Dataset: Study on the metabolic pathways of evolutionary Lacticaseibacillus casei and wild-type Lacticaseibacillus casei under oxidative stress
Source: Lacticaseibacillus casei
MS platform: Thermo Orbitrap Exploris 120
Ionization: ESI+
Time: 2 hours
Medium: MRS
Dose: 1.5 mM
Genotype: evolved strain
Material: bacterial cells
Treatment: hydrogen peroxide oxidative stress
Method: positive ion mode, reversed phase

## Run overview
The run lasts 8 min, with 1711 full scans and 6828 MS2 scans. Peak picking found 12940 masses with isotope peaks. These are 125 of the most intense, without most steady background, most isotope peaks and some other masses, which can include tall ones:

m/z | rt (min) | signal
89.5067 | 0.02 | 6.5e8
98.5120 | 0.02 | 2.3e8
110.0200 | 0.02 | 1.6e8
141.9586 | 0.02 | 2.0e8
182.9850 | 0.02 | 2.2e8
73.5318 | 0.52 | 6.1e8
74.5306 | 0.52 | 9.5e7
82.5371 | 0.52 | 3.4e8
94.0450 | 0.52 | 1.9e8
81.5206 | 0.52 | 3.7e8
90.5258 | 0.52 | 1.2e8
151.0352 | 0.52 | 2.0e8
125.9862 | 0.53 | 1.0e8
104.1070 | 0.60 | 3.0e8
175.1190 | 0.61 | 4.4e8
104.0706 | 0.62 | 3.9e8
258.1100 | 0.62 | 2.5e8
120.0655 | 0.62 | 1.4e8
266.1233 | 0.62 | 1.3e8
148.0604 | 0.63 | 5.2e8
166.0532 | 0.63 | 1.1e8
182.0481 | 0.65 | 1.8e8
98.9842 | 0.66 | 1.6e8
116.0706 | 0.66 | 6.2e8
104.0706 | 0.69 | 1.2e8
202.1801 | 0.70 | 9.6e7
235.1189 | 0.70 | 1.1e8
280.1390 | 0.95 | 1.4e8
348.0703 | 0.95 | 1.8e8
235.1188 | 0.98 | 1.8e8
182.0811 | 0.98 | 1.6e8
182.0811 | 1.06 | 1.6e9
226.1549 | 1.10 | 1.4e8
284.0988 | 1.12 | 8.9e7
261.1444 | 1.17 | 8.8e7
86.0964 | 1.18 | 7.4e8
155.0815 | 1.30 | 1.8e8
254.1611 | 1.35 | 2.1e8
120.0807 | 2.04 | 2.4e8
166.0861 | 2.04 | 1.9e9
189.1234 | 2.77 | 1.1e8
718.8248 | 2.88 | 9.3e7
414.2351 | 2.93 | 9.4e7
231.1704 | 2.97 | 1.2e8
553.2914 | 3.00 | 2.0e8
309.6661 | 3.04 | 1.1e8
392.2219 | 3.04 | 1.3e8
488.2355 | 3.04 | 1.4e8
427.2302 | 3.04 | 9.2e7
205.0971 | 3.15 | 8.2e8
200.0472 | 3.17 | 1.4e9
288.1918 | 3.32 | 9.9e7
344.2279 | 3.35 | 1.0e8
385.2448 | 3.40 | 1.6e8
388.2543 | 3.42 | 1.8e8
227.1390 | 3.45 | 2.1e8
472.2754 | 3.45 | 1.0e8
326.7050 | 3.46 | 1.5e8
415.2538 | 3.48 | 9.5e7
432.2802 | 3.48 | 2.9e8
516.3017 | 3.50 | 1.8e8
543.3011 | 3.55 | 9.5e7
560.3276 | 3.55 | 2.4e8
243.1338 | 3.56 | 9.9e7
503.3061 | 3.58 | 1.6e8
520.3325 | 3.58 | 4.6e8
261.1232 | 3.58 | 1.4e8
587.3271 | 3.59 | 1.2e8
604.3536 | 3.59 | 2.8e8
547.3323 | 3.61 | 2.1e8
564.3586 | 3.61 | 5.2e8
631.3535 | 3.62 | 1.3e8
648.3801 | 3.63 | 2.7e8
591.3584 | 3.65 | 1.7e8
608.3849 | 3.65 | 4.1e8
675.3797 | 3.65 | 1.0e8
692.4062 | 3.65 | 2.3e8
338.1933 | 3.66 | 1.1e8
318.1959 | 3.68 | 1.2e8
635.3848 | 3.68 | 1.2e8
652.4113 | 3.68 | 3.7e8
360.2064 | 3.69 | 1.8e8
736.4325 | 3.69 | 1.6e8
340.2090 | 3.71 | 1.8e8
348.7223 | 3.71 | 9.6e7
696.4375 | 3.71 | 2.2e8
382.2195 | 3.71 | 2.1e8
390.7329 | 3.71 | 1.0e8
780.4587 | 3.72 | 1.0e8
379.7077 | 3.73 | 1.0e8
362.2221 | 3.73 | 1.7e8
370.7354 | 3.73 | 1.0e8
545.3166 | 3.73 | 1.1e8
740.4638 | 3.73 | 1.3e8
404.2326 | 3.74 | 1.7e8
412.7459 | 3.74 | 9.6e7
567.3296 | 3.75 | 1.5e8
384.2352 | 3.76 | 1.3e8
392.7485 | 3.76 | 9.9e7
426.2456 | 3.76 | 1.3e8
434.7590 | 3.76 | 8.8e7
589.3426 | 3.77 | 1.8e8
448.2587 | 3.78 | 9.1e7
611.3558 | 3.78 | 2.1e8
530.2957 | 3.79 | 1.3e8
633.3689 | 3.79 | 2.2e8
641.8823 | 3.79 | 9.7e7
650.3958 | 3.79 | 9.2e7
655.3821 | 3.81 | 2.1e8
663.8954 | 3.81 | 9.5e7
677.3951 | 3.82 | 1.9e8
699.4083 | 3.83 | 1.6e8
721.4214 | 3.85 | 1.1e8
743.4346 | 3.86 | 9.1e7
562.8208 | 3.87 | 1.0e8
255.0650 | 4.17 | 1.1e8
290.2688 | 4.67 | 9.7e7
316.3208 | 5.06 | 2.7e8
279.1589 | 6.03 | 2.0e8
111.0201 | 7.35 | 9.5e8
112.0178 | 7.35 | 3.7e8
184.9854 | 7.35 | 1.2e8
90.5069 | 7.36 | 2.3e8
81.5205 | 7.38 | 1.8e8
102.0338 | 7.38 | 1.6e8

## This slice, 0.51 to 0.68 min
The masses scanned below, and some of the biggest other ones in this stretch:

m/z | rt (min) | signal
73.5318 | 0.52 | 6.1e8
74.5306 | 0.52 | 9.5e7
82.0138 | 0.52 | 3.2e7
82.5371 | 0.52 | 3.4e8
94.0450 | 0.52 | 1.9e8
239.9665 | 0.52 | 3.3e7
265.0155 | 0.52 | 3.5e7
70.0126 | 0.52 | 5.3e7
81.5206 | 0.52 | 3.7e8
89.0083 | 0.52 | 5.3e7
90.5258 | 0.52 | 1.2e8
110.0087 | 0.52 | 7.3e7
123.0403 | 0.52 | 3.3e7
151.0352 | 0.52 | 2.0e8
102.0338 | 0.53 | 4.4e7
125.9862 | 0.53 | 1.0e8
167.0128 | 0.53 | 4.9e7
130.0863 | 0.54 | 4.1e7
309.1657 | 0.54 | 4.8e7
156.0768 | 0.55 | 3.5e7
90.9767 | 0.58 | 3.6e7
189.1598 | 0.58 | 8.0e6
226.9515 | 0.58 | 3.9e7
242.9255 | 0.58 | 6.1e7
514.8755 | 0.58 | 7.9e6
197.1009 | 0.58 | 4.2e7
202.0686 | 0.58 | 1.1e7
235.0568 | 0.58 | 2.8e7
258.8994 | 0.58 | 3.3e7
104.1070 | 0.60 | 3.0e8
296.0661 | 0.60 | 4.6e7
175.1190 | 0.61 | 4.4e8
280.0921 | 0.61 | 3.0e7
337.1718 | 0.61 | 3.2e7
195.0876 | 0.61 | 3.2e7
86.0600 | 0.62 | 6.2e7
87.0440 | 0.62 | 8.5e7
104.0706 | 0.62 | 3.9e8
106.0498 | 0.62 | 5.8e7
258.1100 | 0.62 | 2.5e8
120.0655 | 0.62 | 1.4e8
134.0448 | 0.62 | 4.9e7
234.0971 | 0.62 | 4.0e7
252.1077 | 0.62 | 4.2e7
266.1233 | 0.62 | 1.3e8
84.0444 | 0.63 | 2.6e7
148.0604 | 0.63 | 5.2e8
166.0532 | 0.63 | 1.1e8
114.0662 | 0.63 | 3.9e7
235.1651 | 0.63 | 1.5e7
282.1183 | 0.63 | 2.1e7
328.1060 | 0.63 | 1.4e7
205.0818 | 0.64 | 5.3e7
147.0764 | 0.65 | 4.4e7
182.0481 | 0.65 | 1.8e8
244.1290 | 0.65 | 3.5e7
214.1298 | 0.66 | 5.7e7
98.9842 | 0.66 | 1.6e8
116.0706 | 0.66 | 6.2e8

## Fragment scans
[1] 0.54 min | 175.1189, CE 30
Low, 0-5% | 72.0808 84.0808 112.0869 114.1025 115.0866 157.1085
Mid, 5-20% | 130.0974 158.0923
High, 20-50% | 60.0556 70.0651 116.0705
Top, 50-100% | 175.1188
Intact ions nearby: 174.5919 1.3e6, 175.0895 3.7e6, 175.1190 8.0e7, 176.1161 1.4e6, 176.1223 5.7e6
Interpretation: [M+H]+, C6H14N4O2, N=C(N)NCCCC(N)C(=O)O, Arginine [level 2]. (Organic acids and derivatives / Carboxylic acids and derivatives).
Peaks:
- 70.0651: C4H8N+
- 72.0808: C4H10N+
- 112.0869: C5H10N3+
- 114.1025: C5H12N3+
- 115.0866: C5H11N2O+
- 116.0705: C5H10NO2+
- 130.0974: C5H12N3O+
- 157.1085: C6H13N4O+
- 158.0923: C6H12N3O2+
- 175.1188: C6H15N4O2+ (precursor)

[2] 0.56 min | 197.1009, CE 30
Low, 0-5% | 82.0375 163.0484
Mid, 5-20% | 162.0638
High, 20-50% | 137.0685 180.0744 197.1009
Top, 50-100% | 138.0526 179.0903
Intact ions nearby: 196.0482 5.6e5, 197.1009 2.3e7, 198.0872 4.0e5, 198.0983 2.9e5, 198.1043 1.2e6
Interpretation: Elutes with scan 1, and together they fit one molecule, C6H14N4O2, as [M+H]+ there and [M+Na]+ here. Arginine, C6H14N4O2, [M+Na]+, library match (level 2). SMILES N=C(N)NCCCC(N)C(=O)O. (Carboxylic acids and derivatives).
Peaks:
- 137.0685: C5H10N2NaO+
- 138.0526: C5H9NNaO2+
- 179.0903: C6H12N4NaO+
- 180.0744: C6H11N3NaO2+
- 197.1009: C6H14N4NaO2+ (precursor)

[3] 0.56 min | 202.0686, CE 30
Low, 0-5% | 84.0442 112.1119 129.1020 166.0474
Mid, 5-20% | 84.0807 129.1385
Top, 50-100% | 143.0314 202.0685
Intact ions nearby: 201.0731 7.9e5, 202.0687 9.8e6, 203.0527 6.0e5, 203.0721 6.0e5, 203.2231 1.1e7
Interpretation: Likely formula C6H13NO5 ([M+Na]+, ion C6H13NNaO5+). Likely class: Organooxygen compounds.
Peaks:
- 84.0807: C5H10N+
- 143.0314: C4H8NaO4+
- 202.0685: C6H13NNaO5+ (precursor)

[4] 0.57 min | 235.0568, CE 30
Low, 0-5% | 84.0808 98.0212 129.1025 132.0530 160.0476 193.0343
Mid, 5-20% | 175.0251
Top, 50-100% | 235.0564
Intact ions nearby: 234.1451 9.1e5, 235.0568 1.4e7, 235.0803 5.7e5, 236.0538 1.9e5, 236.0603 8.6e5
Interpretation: The ion is C6H13KN4NaO2+. Another ion of the same compound would help confirm this.
Peaks:
- 84.0808: C5H10N+
- 98.0212: C2H5NNaO2+
- 129.1025: C6H13N2O+
- 175.0251: C5H9KN2NaO+
- 193.0343: C5H11KN2NaO2+
- 235.0564: C6H13KN4NaO2+ (precursor)

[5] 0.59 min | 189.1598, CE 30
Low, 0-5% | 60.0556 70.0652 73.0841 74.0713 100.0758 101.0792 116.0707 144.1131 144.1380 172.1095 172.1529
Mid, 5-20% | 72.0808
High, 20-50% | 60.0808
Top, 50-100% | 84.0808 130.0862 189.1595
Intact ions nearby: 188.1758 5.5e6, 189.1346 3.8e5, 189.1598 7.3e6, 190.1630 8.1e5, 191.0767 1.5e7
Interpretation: The ion is C9H21N2O2+. Likely class: Carboxylic acids and derivatives.
Peaks:
- 60.0808: C3H10N+
- 72.0808: C4H10N+
- 84.0808: C5H10N+
- 130.0862: C6H12NO2+
- 189.1595: C9H21N2O2+ (precursor)

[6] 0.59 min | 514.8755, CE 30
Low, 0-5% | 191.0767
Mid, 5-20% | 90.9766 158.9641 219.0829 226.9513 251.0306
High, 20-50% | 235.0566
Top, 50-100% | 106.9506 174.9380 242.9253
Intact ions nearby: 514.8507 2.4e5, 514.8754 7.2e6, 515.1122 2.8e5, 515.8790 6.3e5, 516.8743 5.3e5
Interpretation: Likely inorganic or metal-containing ion.

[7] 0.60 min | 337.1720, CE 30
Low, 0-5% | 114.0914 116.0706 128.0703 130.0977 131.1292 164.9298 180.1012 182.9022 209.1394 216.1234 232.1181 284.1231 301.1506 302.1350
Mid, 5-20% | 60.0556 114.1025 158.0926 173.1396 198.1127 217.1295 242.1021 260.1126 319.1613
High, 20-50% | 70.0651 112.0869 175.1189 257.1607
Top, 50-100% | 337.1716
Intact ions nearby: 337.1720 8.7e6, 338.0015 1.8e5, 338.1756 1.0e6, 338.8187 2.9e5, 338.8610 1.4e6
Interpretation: Likely formula C12H24N4O7 ([M+H]+, ion C12H25N4O7+).
Peaks:
- 70.0651: C4H8N+
- 112.0869: C5H10N3+
- 114.1025: C5H12N3+
- 116.0706: C5H10NO2+
- 128.0703: C6H10NO2+
- 130.0977: C5H12N3O+
- 131.1292: C5H15N4+
- 158.0926: C6H12N3O2+
- 173.1396: C7H17N4O+
- 175.1189: C6H15N4O2+
- 180.1012: C10H14NO2+
- 198.1127: C10H16NO3+
- 209.1394: C10H17N4O+
- 216.1234: C10H18NO4+
- 217.1295: C8H17N4O3+
- 232.1181: C10H18NO5+
- 242.1021: C11H16NO5+
- 257.1607: C11H21N4O3+
- 260.1126: C11H18NO6+
- 284.1231: C12H18N3O5+
- 301.1506: C12H21N4O5+
- 302.1350: C12H20N3O6+
- 319.1613: C12H23N4O6+
- 337.1716: C12H25N4O7+ (precursor)
Possible structures for C12H24N4O7 [M+H]+ (probability):
- N2-Fructopyranosylarginine, N=C(N)NCCCC(NCC1(O)OCC(O)C(O)C1O)C(=O)O: 0.22
- NC(N)=NCCCC(NCC(=O)C(O)C(O)C(O)CO)C(=O)O: 0.09
- NC(N)=NCCCC(NC1C(O)OC(CO)C(O)C1O)C(=O)O: 0.05
- none of these: 0.64

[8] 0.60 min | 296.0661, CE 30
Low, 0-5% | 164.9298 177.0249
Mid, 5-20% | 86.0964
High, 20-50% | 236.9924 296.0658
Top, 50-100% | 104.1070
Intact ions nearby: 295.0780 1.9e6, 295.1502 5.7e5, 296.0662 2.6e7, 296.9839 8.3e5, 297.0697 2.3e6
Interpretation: Glycero-3-phosphocholine, C[N+](C)(C)CCOP(=O)([O-])OCC(O)CO; C8H20NO6P, [M+K]+. No standard was run. Likely class: Glycerophospholipids.
Peaks:
- 86.0964: C5H12N+
- 104.1070: C5H14NO+ choline
- 236.9924: C5H11KO6P+
- 296.0658: C8H20KNO6P+ (precursor)
Possible structures for C8H20NO6P [M+K]+ (probability):
- Glycero-3-phosphocholine, C[N+](C)(C)CCOP(=O)([O-])OCC(O)CO: 0.95
- none of these: 0.05

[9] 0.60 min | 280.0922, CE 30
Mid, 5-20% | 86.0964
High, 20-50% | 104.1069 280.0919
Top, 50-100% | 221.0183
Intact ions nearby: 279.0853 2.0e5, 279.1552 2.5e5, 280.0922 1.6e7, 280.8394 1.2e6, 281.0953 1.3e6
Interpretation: Elutes with scan 8, and together they fit one molecule, C8H20NO6P, as [M+K]+ there and [M+Na]+ here. Glycero-3-phosphocholine, C[N+](C)(C)CCOP(=O)([O-])OCC(O)CO; C8H20NO6P, [M+Na]+. No standard was run. Likely class: Glycerophospholipids.
Peaks:
- 86.0964: C5H12N+
- 104.1069: C5H14NO+ choline
- 221.0183: C5H11NaO6P+
- 280.0919: C8H20NNaO6P+ (precursor)
Possible structures for C8H20NO6P [M+Na]+ (probability):
- Glycero-3-phosphocholine, C[N+](C)(C)CCOP(=O)([O-])OCC(O)CO: 0.98
- none of these: 0.02

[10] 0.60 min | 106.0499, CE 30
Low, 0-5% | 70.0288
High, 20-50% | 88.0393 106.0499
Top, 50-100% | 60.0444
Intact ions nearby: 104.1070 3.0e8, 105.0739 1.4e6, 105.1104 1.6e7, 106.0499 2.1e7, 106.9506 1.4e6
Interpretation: SERINE, NC(CO)C(=O)O; C3H7NO3, [M+H]+. No standard was run. Likely class: Carboxylic acids and derivatives.
Peaks:
- 60.0444: C2H6NO+
- 88.0393: C3H6NO2+
- 106.0499: C3H8NO3+ (precursor)
Possible structures for C3H7NO3 [M+H]+ (probability):
- SERINE, NC(CO)C(=O)O: 0.92
- none of these: 0.08

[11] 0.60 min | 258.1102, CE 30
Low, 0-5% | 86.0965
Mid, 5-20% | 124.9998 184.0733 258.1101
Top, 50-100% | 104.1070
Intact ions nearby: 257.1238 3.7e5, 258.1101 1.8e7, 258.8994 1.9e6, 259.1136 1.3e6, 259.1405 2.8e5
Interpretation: Elutes with scan 8, and together they fit one molecule, C8H20NO6P, as [M+K]+ there and [M+H]+ here. Level 2: Glycero-3-phosphocholine | C8H20NO6P | [M+H]+ | C[N+](C)(C)CCOP(=O)([O-])OCC(O)CO. Compound class: Lipids and lipid-like molecules / Glycerophospholipids.
Peaks:
- 86.0965: C5H12N+
- 104.1070: C5H14NO+
- 124.9998: C2H6O4P+
- 184.0733: C5H15NO4P+
- 258.1101: C8H21NO6P+ (precursor)

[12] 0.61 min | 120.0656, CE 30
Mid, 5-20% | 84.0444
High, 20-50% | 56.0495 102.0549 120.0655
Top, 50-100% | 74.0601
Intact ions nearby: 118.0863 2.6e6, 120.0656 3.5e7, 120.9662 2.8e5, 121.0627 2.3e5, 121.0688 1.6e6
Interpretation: The ion is C4H10NO3+. Likely class: Carboxylic acids and derivatives.
Peaks:
- 56.0495: C3H6N+
- 74.0601: C3H8NO+
- 84.0444: C4H6NO+
- 102.0549: C4H8NO2+
- 120.0655: C4H10NO3+ (precursor)

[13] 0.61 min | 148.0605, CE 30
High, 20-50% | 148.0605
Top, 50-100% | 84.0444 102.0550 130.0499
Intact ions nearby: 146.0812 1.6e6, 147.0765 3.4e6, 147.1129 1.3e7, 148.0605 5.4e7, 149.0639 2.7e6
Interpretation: Putatively glutamic acid (C5H9NO4, [M+H]+): NC(CCC(=O)O)C(=O)O. Compound class: Organic acids and derivatives > Carboxylic acids and derivatives.
Peaks:
- 84.0444: C4H6NO+
- 102.0550: C4H8NO2+
- 130.0499: C5H8NO3+
- 148.0605: C5H10NO4+ (precursor)

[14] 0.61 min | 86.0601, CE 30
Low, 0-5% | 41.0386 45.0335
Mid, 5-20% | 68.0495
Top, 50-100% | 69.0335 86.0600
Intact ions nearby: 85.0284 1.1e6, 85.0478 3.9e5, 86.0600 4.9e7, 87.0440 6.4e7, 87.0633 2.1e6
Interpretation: The ion is C4H8NO+.
Peaks:
- 68.0495: C4H6N+
- 69.0335: C4H5O+
- 86.0600: C4H8NO+ (precursor)

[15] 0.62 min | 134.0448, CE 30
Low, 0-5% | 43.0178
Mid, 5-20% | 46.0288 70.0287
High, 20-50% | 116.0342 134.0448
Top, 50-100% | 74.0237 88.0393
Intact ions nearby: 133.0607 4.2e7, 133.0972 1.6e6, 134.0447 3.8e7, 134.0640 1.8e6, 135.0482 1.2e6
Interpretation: Neutral formula C4H7NO4 ([M+H]+); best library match Aspartic acid, SMILES NC(CC(=O)O)C(=O)O. Class: Organic acids and derivatives / Carboxylic acids and derivatives.
Peaks:
- 43.0178: C2H3O+
- 46.0288: CH4NO+
- 70.0287: C3H4NO+
- 74.0237: C2H4NO2+
- 88.0393: C3H6NO2+
- 116.0342: C4H6NO3+
- 134.0448: C4H8NO4+ (precursor)

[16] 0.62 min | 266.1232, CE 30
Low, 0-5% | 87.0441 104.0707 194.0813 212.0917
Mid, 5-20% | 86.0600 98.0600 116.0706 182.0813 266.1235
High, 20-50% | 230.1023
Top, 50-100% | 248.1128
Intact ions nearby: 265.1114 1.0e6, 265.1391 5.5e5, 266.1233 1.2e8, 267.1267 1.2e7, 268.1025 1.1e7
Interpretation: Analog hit: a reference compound | O=CC(NCC(O)CO)C(O)C(O)C(O)CO | [M+H]+ | delta +12.0000 | +C. 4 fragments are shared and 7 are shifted. That gives C10H19NO7 ([M+H]+). The formula is firmer than the structure.
Peaks:
- 86.0600: C4H8NO+
- 98.0600: C5H8NO+
- 104.0707: C4H10NO2+
- 116.0706: C5H10NO2+
- 182.0813: C9H12NO3+
- 194.0813: C10H12NO3+
- 212.0917: C10H14NO4+
- 230.1023: C10H16NO5+
- 248.1128: C10H18NO6+
- 266.1235: C10H20NO7+ (precursor)

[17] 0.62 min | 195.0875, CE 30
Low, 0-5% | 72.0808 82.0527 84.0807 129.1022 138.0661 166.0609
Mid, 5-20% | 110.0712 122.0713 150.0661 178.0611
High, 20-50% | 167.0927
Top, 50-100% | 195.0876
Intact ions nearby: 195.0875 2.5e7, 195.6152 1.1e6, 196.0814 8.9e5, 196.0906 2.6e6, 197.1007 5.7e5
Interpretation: The ion is C8H11N4O2+. Likely class: Carboxylic acids and derivatives.
Peaks:
- 84.0807: C5H10N+
- 110.0712: C5H8N3+
- 122.0713: C6H8N3+
- 150.0661: C7H8N3O+
- 166.0609: C7H8N3O2+
- 167.0927: C7H11N4O+
- 178.0611: C8H8N3O2+
- 195.0876: C8H11N4O2+ (precursor)

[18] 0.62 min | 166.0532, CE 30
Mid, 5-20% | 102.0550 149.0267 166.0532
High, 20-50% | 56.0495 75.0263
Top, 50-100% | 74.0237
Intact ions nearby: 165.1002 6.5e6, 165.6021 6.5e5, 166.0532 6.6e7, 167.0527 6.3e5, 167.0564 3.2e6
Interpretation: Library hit: Methionine sulfoxide; C5H11NO3S; [M+H]+; CS(=O)CCC(N)C(=O)O. (Organic acids and derivatives / Carboxylic acids and derivatives).
Peaks:
- 56.0495: C3H6N+
- 74.0237: C2H4NO2+
- 102.0550: C4H8NO2+
- 149.0267: C5H9O3S+
- 166.0532: C5H12NO3S+ (precursor)

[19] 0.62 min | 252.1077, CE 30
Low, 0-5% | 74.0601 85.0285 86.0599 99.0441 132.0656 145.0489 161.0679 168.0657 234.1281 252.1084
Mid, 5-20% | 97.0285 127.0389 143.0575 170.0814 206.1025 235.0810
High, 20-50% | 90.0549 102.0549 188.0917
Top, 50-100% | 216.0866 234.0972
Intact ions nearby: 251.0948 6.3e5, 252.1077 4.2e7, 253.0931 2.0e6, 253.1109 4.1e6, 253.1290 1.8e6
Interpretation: Level 3: related to the [M+H]+ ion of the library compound, CC(C)CC(NC(C=O)C(O)C(O)C(O)CO)C(=O)O, with -C3H6 (-42.0470 Da). (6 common, 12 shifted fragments) So [M+H]+ of C9H17NO7. Treat the relationship as a lead only.
Peaks:
- 85.0285: C4H5O2+
- 86.0599: C4H8NO+
- 90.0549: C3H8NO2+
- 97.0285: C5H5O2+
- 99.0441: C5H7O2+
- 127.0389: C6H7O3+
- 132.0656: C5H10NO3+
- 168.0657: C8H10NO3+
- 170.0814: C8H12NO3+
- 188.0917: C8H14NO4+
- 206.1025: C8H16NO5+
- 216.0866: C9H14NO5+
- 234.0972: C9H16NO6+
- 252.1084: C9H18NO7+ (precursor)

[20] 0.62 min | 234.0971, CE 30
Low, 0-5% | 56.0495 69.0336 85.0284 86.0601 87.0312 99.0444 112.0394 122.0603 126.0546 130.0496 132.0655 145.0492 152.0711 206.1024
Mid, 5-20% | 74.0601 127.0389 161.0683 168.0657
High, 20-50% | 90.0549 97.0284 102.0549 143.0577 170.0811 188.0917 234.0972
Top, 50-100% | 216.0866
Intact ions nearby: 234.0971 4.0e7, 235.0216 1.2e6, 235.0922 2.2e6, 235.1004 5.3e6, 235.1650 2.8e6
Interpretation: Comes out with scan 19, and the two masses fit one molecule, C9H17NO7, as [M+H]+ there and [M+H-H2O]+ here. So this ion is probably C9H16NO6+.
Peaks:
- 74.0601: C3H8NO+
- 85.0284: C4H5O2+
- 90.0549: C3H8NO2+
- 97.0284: C5H5O2+
- 102.0549: C4H8NO2+
- 127.0389: C6H7O3+
- 168.0657: C8H10NO3+
- 170.0811: C8H12NO3+
- 188.0917: C8H14NO4+
- 216.0866: C9H14NO5+
- 234.0972: C9H16NO6+ (precursor)

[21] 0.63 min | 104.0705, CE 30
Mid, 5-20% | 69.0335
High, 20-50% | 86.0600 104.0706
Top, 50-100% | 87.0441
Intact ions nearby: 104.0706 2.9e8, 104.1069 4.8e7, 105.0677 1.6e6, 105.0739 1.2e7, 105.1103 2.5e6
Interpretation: Likely gamma-Aminobutyric acid, NCCCC(=O)O (C4H9NO2, [M+H]+).
Peaks:
- 69.0335: C4H5O+
- 86.0600: C4H8NO+
- 87.0441: C4H7O2+
- 104.0706: C4H10NO2+ (precursor)
Possible structures for C4H9NO2 [M+H]+ (probability):
- gamma-Aminobutyric acid, NCCCC(=O)O: 0.75
- none of these: 0.25

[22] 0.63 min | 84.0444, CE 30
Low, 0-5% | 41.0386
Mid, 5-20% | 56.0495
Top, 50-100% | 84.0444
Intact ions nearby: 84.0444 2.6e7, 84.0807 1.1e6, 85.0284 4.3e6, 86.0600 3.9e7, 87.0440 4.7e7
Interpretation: Elutes with scan 13, whose fragments include this mass, so it may be a piece broken off in the ion source. Without that clue: The ion is C4H6NO+. Possibly formed in the source.
Peaks:
- 41.0386: C3H5+
- 56.0495: C3H6N+
- 84.0444: C4H6NO+ (precursor)

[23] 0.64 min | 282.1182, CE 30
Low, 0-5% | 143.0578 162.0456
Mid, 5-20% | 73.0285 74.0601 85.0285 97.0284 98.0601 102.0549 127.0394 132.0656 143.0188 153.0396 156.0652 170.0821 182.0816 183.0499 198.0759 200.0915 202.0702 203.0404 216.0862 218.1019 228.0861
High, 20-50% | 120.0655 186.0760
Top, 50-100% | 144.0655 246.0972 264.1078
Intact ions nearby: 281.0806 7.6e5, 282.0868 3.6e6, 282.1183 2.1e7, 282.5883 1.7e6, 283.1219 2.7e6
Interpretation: Likely formula C10H19NO8 ([M+H]+, ion C10H20NO8+).
Peaks:
- 73.0285: C3H5O2+
- 74.0601: C3H8NO+
- 85.0285: C4H5O2+
- 97.0284: C5H5O2+
- 98.0601: C5H8NO+
- 102.0549: C4H8NO2+
- 120.0655: C4H10NO3+
- 127.0394: C6H7O3+
- 132.0656: C5H10NO3+
- 144.0655: C6H10NO3+
- 153.0396: C4H9O6+
- 156.0652: C7H10NO3+
- 182.0816: C9H12NO3+
- 183.0499: C5H11O7+
- 186.0760: C8H12NO4+
- 198.0759: C9H12NO4+
- 200.0915: C9H14NO4+
- 202.0702: C8H12NO5+
- 216.0862: C9H14NO5+
- 218.1019: C9H16NO5+
- 228.0861: C10H14NO5+
- 246.0972: C10H16NO6+
- 264.1078: C10H18NO7+
Possible structures for C10H19NO8 [M+H]+ (probability):
- CC(O)C(NCC1(O)OCC(O)C(O)C1O)C(=O)O: 0.09
- CC(O)C(NCC(=O)C(O)C(O)C(O)CO)C(=O)O: 0.06
- CC(O)C(NC(C=O)C(O)C(O)C(O)CO)C(=O)O (in silico): 0.06
- N-(1-Deoxy-1-fructosyl)threonine, CC(O)C(NCC1(O)OC(CO)C(O)C1O)C(=O)O: 0.04
- none of these: 0.75

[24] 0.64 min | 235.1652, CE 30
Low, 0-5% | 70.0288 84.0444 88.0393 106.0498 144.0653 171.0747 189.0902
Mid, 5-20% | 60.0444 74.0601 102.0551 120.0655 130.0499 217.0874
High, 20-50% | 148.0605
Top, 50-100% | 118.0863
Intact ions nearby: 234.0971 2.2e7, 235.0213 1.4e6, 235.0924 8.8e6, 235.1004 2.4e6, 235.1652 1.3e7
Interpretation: The ion is C10H23N2O4+. Likely class: Carboxylic acids and derivatives.
Peaks:
- 60.0444: C2H6NO+
- 74.0601: C3H8NO+
- 102.0551: C4H8NO2+
- 118.0863: C5H12NO2+
- 120.0655: C4H10NO3+
- 148.0605: C5H10NO4+

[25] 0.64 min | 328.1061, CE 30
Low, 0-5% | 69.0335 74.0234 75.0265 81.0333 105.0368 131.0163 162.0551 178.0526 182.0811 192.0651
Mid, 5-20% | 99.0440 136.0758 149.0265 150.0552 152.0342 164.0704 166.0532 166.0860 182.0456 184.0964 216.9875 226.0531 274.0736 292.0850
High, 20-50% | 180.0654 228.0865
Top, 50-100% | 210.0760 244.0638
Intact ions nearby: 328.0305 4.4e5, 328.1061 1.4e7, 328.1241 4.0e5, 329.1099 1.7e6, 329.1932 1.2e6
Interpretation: Likely formula C11H21NO8S ([M+H]+, ion C11H22NO8S+). Likely class: Carboxylic acids and derivatives.
Peaks:
- 99.0440: C5H7O2+
- 105.0368: C4H9OS+
- 131.0163: C5H7O2S+
- 136.0758: C8H10NO+
- 149.0265: C5H9O3S+
- 150.0552: C8H8NO2+
- 152.0342: C7H6NO3+
- 164.0704: C9H10NO2+
- 166.0532: C5H12NO3S+
- 166.0860: C9H12NO2+
- 180.0654: C9H10NO3+
- 182.0456: C8H8NO4+
- 184.0964: C9H14NO3+
- 192.0651: C10H10NO3+
- 210.0760: C10H12NO4+
- 226.0531: C10H12NO3S+
- 228.0865: C10H14NO5+
- 244.0638: C10H14NO4S+
- 274.0736: C11H16NO5S+
- 292.0850: C11H18NO6S+
Possible structures for C11H21NO8S [M+H]+ (probability):
- CS(=O)CCC(NCC(=O)C(O)C(O)C(O)CO)C(=O)O (in silico): 0.13
- none of these: 0.87

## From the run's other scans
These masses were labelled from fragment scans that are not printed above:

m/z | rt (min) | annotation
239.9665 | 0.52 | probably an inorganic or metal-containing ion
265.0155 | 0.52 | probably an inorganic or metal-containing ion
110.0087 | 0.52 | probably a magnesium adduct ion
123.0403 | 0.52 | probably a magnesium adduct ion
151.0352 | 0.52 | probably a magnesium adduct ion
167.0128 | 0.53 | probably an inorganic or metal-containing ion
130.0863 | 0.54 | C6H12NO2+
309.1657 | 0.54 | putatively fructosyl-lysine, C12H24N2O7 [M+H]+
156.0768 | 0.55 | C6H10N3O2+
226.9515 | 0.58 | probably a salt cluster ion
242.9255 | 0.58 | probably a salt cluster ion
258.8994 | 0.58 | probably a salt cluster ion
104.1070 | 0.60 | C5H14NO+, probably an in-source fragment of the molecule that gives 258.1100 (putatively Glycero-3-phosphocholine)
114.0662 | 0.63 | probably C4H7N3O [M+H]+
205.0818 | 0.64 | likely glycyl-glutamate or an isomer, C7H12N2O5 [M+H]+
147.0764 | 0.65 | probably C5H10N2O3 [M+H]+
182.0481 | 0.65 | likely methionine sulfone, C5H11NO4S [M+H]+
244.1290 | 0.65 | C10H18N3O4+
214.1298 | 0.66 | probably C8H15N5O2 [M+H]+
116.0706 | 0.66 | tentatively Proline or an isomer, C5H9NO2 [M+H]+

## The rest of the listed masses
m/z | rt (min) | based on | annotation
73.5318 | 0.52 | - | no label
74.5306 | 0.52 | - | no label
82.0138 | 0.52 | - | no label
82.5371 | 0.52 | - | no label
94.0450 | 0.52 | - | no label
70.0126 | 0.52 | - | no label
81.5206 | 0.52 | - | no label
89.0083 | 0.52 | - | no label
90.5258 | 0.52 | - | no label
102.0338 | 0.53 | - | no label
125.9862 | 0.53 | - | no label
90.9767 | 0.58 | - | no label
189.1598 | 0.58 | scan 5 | C9H21N2O2+
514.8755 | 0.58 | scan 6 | probably an inorganic or metal-containing ion
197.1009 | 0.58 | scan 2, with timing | probably [M+Na]+ of the molecule that gives 175.1190 (putatively Arginine)
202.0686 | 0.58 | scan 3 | probably C6H13NO5 [M+Na]+
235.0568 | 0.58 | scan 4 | probably C6H13KN4NaO2+
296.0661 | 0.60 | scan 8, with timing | probably [M+K]+ of the molecule that gives 258.1100 (putatively Glycero-3-phosphocholine)
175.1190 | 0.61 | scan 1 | putatively Arginine, C6H14N4O2 [M+H]+
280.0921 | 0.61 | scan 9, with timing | probably [M+Na]+ of the molecule that gives 258.1100 (putatively Glycero-3-phosphocholine)
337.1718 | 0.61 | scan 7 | probably C12H24N4O7 [M+H]+
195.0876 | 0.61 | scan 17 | C8H11N4O2+
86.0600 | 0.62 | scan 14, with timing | probably [M+H-H2O]+ of the molecule that gives 104.0706 (likely gamma-Aminobutyric acid)
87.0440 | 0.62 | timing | probably [M+H-NH3]+ of the molecule that gives 104.0706 (likely gamma-Aminobutyric acid)
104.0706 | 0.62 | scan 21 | likely gamma-Aminobutyric acid, C4H9NO2 [M+H]+
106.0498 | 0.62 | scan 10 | SERINE, C3H7NO3 [M+H]+
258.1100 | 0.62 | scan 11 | putatively Glycero-3-phosphocholine, C8H20NO6P [M+H]+
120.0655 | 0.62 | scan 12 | C4H10NO3+
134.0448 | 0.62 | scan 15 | putatively Aspartic acid, C4H7NO4 [M+H]+
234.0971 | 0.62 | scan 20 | C9H16NO6+
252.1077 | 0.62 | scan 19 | probably C9H17NO7 [M+H]+
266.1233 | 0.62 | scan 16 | probably C10H19NO7 [M+H]+
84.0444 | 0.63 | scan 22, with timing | C4H6NO+, probably an in-source fragment of the molecule that gives 148.0604 (putatively glutamic acid)
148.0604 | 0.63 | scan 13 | putatively glutamic acid, C5H9NO4 [M+H]+
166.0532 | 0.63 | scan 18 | putatively Methionine sulfoxide, C5H11NO3S [M+H]+
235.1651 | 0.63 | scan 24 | C10H23N2O4+
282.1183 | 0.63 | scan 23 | probably C10H19NO8 [M+H]+
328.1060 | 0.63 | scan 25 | probably C11H21NO8S [M+H]+
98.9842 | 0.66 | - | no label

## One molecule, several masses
- At 0.61 min, 2 masses probably come from one molecule, putatively Arginine (C6H14N4O2): 175.1190 [M+H]+ and 197.1009 [M+Na]+.
- At 0.62 min, 3 masses probably come from one molecule, likely gamma-Aminobutyric acid (C4H9NO2): 104.0706 [M+H]+, 86.0600 [M+H-H2O]+ and 87.0440 [M+H-NH3]+.
- At 0.62 min, 4 masses probably come from one molecule, putatively Glycero-3-phosphocholine (C8H20NO6P): 258.1100 [M+H]+, 280.0921 [M+Na]+, 296.0661 [M+K]+ and 104.1070 fragment.
- At 0.63 min, 2 masses probably come from one molecule, putatively glutamic acid (C5H9NO4): 148.0604 [M+H]+ and 84.0444 fragment.